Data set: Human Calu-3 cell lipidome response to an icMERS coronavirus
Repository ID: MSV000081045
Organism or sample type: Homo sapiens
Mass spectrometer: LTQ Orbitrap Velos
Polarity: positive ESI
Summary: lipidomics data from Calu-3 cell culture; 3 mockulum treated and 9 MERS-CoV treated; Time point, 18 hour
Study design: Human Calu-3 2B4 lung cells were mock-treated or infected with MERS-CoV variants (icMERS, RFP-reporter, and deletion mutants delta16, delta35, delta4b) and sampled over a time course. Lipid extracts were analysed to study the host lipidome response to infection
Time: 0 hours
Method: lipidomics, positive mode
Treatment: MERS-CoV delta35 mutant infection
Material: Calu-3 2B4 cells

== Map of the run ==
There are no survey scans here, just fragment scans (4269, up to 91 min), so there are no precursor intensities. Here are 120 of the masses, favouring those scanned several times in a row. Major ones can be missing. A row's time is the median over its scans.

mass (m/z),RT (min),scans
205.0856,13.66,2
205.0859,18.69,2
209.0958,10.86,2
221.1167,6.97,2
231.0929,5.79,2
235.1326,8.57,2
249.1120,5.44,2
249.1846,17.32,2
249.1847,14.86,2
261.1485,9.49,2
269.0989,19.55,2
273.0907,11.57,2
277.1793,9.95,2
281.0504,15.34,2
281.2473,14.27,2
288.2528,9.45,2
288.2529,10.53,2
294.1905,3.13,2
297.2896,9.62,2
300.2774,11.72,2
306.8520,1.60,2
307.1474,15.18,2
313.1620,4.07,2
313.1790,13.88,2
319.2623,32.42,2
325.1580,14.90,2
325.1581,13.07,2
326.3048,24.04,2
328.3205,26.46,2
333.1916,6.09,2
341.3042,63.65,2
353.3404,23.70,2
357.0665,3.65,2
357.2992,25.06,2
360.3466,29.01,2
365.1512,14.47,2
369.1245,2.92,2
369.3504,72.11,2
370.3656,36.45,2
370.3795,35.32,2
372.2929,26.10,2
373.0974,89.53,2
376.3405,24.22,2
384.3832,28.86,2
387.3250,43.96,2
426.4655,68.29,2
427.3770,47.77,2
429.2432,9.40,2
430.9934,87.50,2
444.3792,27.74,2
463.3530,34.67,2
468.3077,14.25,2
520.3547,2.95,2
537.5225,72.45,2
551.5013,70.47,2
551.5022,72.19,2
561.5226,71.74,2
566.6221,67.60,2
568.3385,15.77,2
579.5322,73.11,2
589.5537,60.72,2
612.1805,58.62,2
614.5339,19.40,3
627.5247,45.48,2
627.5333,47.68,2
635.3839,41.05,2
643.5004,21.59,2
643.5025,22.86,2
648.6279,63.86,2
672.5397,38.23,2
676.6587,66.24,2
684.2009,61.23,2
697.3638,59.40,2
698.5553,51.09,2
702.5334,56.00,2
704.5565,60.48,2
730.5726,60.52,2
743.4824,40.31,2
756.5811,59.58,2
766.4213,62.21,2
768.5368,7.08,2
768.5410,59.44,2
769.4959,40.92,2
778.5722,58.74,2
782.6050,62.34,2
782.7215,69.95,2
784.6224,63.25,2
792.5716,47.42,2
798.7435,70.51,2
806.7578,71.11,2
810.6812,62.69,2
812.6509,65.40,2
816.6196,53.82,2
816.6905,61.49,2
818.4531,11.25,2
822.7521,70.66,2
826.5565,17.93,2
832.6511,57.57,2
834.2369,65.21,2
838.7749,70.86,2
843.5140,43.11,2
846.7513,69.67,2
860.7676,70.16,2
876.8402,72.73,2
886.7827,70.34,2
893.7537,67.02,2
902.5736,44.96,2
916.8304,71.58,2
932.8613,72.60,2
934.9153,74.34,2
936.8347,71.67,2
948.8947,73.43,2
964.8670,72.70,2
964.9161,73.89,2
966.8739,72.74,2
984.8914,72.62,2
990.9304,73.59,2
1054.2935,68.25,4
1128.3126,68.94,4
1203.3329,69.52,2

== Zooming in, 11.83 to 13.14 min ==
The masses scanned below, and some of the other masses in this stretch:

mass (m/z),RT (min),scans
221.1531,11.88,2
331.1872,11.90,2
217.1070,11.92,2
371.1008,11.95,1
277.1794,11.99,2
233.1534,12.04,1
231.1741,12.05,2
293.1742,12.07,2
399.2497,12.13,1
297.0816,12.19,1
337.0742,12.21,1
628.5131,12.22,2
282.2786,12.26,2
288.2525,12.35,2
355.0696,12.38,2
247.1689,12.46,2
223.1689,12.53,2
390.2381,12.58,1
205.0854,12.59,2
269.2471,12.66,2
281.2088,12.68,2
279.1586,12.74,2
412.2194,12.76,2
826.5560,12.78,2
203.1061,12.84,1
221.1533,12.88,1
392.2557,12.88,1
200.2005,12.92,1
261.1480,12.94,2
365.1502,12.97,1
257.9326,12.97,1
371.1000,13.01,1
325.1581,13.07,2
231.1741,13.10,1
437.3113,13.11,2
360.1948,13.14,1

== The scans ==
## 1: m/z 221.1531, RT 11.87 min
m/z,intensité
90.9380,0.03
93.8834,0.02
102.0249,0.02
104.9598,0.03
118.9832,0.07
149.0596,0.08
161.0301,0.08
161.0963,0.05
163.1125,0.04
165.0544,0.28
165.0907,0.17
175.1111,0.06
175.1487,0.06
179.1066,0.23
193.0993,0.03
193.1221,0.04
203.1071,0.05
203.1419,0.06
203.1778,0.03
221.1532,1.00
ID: Best ion formula, uncertain: C14H21O2+. This spectrum alone may not be enough to confirm it. Confidence 0.82.
Peak assignments: 149.0596 = C9H9O2+ (C5H12 lost); 161.0963 = C11H13O+ (C3H8O lost); 165.0907 = C10H13O2+ (C4H8 lost); 175.1111 = C12H15O+ (C2H6O lost); 175.1487 = C13H19+ (CH2O2 lost); 179.1066 = C11H15O2+ (C3H6 lost); 193.1221 = C12H17O2+ (C2H4 lost); 203.1419 = C14H19O+ (H2O lost); 221.1532 = C14H21O2+ (precursor)

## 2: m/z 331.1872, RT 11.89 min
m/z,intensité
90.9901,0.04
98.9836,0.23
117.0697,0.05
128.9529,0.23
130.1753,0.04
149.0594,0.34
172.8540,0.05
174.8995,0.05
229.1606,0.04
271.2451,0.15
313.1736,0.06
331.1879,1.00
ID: Best ion formula, uncertain: C18H28NaO4+.

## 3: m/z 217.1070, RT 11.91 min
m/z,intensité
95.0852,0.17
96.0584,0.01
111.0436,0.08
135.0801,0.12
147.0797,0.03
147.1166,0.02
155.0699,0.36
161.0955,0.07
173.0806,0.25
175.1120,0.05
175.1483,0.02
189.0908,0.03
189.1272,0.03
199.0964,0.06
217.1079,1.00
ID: Best ion formula, uncertain: C10H17O5+. This spectrum alone may not be enough to confirm it. Confidence 0.60.
Structure candidates, most likely first: bis(2-hydroxyethyl) hexanedioate, O=C(CCCCC(=O)OCCO)OCCO as [M+H-H2O]+, p=0.07; Lactone G (AA-DEG), O=C1CCCCC(=O)OCCOCCO1 as [M+H]+, p=0.07; 6-[2-(2-hydroxyethoxy)ethoxy]-6-oxohexanoic acid, O=C(O)CCCCC(=O)OCCOCCO as [M+H-H2O]+, p=0.05; other, p=0.81
Peak assignments: 95.0852 = C7H11+; 111.0436 = C6H7O2+; 135.0801 = C9H11O+; 155.0699 = C8H11O3+ (C2H6O2 lost); 173.0806 = C8H13O4+ (C2H4O lost); 199.0964 = C10H15O4+ (H2O lost); 217.1079 = C10H17O5+ (precursor)

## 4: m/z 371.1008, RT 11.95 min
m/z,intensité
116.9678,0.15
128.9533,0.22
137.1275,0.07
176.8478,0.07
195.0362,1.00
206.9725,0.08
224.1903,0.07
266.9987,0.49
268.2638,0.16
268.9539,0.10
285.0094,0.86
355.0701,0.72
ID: Reads as siloxane background ion. Confidence 0.95.

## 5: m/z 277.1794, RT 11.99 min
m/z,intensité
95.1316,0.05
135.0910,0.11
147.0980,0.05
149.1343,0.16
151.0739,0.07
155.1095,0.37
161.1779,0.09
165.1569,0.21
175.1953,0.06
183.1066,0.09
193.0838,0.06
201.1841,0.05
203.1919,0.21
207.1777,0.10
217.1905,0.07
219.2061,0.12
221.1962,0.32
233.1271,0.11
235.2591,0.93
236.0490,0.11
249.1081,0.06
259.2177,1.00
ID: The ion is C17H25O3+. This scan alone may not settle the call. Some main peaks are unassigned, so the spectrum may be mixed.

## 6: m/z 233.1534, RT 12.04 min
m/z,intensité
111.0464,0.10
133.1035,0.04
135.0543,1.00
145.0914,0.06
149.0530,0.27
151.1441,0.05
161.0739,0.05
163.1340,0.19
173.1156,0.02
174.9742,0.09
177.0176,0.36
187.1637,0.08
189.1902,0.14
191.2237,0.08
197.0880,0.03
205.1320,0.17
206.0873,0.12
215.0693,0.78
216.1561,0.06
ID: Best ion formula, uncertain: C15H21O2+. This scan alone may not settle the call. Some main peaks are unassigned, so the spectrum may be mixed.

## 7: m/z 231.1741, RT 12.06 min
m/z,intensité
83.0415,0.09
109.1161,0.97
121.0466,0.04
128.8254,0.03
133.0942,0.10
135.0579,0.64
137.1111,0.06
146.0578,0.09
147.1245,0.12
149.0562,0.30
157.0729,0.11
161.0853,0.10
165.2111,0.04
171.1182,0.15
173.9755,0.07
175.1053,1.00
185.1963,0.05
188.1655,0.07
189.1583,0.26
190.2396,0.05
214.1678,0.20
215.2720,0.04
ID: The ion is C16H23O+. This scan alone may not settle the call. Some main peaks are unassigned, so the spectrum may be mixed.

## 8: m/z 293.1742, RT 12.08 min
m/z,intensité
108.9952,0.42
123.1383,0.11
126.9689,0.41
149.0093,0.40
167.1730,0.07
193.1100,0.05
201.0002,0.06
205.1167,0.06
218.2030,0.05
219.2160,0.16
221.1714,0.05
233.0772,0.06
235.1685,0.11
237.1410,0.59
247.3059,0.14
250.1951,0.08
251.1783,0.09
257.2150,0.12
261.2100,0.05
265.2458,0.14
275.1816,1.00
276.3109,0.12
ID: The ion is C17H25O4+. This scan alone may not settle the call. Some main peaks are unassigned, so the spectrum may be mixed.

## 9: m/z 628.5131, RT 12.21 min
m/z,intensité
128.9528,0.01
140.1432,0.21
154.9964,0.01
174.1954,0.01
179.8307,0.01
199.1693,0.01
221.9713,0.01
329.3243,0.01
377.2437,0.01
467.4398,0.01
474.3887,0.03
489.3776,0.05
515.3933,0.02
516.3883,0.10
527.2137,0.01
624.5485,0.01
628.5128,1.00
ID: Candidate ion formulas, none certain: C36H70NO7+, score 0.78. Under C36H70NO7+: assigned product ions: 516.3883 C28H54NO7+, 515.3933 C29H55O7+, 489.3776 C27H53O7+, 140.1432 C9H18N+.

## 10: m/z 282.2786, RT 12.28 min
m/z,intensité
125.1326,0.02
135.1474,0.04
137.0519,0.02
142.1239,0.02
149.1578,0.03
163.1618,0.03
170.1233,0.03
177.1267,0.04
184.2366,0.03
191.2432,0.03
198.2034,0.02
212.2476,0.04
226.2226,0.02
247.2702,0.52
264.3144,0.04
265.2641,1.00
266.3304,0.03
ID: Best ion formula, uncertain: C18H36NO+. Some main peaks are unassigned, so the spectrum may be mixed.

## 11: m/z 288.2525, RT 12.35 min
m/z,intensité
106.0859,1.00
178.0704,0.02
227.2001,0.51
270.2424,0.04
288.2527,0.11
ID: Likely Lauryl diethanolamide, CCCCCCCCCCCC(=O)N(CCO)CCO or a close isomer (C16H33NO3, [M+H]+). Confidence 0.83. Likely class: Fatty Acyls.
Structure candidates for C16H33NO3 [M+H]+, most likely first: Lauryl diethanolamide, CCCCCCCCCCCC(=O)N(CCO)CCO, p=0.43; other, p=0.57
Peak assignments: 106.0859 = C4H12NO2+; 227.2001 = C14H27O2+ (C2H7NO lost); 270.2424 = C16H32NO2+ (H2O lost); 288.2527 = C16H34NO3+ (precursor)

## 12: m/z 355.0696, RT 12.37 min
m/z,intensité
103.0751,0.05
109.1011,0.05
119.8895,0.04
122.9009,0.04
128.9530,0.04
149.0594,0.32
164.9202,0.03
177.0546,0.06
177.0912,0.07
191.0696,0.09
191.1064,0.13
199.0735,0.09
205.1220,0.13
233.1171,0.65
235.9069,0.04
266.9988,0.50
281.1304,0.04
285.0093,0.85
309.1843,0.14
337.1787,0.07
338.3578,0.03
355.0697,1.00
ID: By mass alone: 109.1011 C8H13+, 103.0751 C5H11O2+.

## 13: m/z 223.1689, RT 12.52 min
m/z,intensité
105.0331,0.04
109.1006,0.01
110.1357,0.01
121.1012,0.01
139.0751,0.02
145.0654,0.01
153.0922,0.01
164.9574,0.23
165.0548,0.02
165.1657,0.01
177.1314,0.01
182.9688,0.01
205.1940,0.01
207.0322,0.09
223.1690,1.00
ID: Best ion formula, uncertain: C14H23O2+.

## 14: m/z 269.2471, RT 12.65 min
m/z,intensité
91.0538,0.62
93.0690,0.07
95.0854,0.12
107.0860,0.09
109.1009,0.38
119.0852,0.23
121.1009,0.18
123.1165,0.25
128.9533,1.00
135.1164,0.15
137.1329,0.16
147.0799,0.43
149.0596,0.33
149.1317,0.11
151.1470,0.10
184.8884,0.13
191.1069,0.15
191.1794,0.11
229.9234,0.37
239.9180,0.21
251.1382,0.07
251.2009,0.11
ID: Best ion formula, uncertain: C17H33O2+. This scan alone may not settle the call.

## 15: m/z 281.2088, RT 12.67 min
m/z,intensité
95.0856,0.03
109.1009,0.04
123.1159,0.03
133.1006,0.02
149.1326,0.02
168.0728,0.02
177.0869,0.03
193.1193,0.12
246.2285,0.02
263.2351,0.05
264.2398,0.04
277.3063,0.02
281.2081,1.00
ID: By mass alone: 133.1006 C10H13+.

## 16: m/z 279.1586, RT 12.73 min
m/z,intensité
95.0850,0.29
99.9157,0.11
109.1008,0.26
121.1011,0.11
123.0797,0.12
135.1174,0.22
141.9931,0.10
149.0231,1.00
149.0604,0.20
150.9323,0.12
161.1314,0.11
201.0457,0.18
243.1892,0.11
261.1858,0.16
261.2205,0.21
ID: Ion C16H23O4+, likely [M+H]+ of C16H22O4; structure open. Confidence 0.85. Likely class: Benzene and substituted derivatives.
Peak assignments: 95.0850 = C7H11+; 109.1008 = C8H13+; 121.1011 = C9H13+; 123.0797 = C8H11O+; 135.1174 = C10H15+; 149.0231 = C8H5O3+; 149.0604 = C9H9O2+; 161.1314 = C12H17+

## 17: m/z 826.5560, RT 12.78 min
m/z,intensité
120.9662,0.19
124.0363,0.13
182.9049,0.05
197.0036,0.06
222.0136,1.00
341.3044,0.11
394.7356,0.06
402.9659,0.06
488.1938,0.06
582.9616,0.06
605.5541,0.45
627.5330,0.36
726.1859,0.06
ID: Best ion formula, uncertain: C43H82NNaO10P+. Confidence 0.66.
Structure candidates for C43H82NO10P [M+Na]+, most likely first: CCCCCCCCC=CCCCCCCCC(=O)OC(COC(=O)CCCCCCCCCCCCCCCCC)COP(=O)(O)OCCNCC(=O)O, p=0.07; PT(18:0/18:1(9Z)), CCCCCCCCC=CCCCCCCCC(=O)OC(COC(=O)CCCCCCCCCCCCCCCCC)COP(=O)(O)OC(C)C(N)C(=O)O, p=0.06; other, p=0.87
Peak assignments: 124.0363 = C4H7NNaO2+; 222.0136 = C4H10NNaO6P+; 341.3044 = C21H41O3+; 605.5541 = C42H71NO+•

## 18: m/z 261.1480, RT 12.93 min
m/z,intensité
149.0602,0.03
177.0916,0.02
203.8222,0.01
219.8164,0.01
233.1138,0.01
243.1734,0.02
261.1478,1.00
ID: Best ion formula, uncertain: C16H21O3+.

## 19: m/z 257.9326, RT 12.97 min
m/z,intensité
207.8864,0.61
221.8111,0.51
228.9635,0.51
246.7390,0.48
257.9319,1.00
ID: Reads as inorganic or metal-containing ion. Confidence 0.65.

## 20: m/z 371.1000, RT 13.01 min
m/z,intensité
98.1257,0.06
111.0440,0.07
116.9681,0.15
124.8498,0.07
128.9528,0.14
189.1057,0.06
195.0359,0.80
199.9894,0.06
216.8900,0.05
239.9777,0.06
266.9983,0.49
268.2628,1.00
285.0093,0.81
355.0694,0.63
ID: Reads as siloxane background ion. Confidence 0.95.

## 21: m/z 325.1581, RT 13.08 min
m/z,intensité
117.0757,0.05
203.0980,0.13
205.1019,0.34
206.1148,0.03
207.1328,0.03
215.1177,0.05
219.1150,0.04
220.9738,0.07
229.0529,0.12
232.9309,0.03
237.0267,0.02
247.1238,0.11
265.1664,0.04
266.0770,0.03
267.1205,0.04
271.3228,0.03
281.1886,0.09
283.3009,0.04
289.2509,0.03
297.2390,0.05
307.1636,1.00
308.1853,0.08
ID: The ion is C24H21O+. This scan alone may not settle the call. Some main peaks are unassigned, so the spectrum may be mixed.

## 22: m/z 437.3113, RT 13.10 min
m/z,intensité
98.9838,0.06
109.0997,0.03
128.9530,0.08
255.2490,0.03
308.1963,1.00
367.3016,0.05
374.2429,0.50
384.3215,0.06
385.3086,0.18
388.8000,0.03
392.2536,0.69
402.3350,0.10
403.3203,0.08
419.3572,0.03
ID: Candidate ion formulas, none certain: C23H41N4O4+, score 0.09. Mass differences fit C2H7N to 392.2536.

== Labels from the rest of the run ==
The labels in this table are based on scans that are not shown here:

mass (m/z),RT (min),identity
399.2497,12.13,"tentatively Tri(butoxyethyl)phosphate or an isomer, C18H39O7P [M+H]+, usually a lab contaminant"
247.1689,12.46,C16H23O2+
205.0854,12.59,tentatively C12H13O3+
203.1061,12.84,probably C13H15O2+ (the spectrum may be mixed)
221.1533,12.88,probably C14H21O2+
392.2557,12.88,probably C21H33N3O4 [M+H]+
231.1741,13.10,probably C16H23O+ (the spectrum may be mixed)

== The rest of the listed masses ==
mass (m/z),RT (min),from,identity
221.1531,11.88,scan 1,tentatively C14H21O2+
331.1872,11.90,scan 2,tentatively C18H28NaO4+
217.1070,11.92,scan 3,tentatively C10H17O5+
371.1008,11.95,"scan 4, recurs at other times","probably a siloxane background ion (perhaps background, or a peak's tail)"
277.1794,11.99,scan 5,probably C17H25O3+ (the spectrum may be mixed)
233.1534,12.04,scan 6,tentatively C15H21O2+ (the spectrum may be mixed)
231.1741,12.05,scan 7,probably C16H23O+ (the spectrum may be mixed)
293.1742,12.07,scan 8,probably C17H25O4+ (the spectrum may be mixed)
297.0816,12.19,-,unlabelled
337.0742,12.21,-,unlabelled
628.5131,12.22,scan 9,unlabelled
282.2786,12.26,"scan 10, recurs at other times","tentatively C18H36NO+ (the spectrum may be mixed) (perhaps background, or a peak's tail)"
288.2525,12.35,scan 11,"likely Lauryl diethanolamide or an isomer, C16H33NO3 [M+H]+, usually a lab contaminant"
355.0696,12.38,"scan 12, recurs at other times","unlabelled (perhaps background, or a peak's tail)"
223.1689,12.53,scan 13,tentatively C14H23O2+
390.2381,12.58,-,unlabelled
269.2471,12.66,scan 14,tentatively C17H33O2+
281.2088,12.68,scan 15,unlabelled
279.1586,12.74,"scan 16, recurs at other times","probably C16H22O4 [M+H]+ (perhaps background, or a peak's tail)"
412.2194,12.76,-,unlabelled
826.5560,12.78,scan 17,tentatively C43H82NNaO10P+
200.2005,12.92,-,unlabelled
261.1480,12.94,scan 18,tentatively C16H21O3+
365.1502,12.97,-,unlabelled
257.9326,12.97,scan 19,probably an inorganic or metal-containing ion
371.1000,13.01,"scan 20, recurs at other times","probably a siloxane background ion (perhaps background, or a peak's tail)"
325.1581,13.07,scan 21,probably C24H21O+ (the spectrum may be mixed)
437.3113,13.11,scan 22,unlabelled
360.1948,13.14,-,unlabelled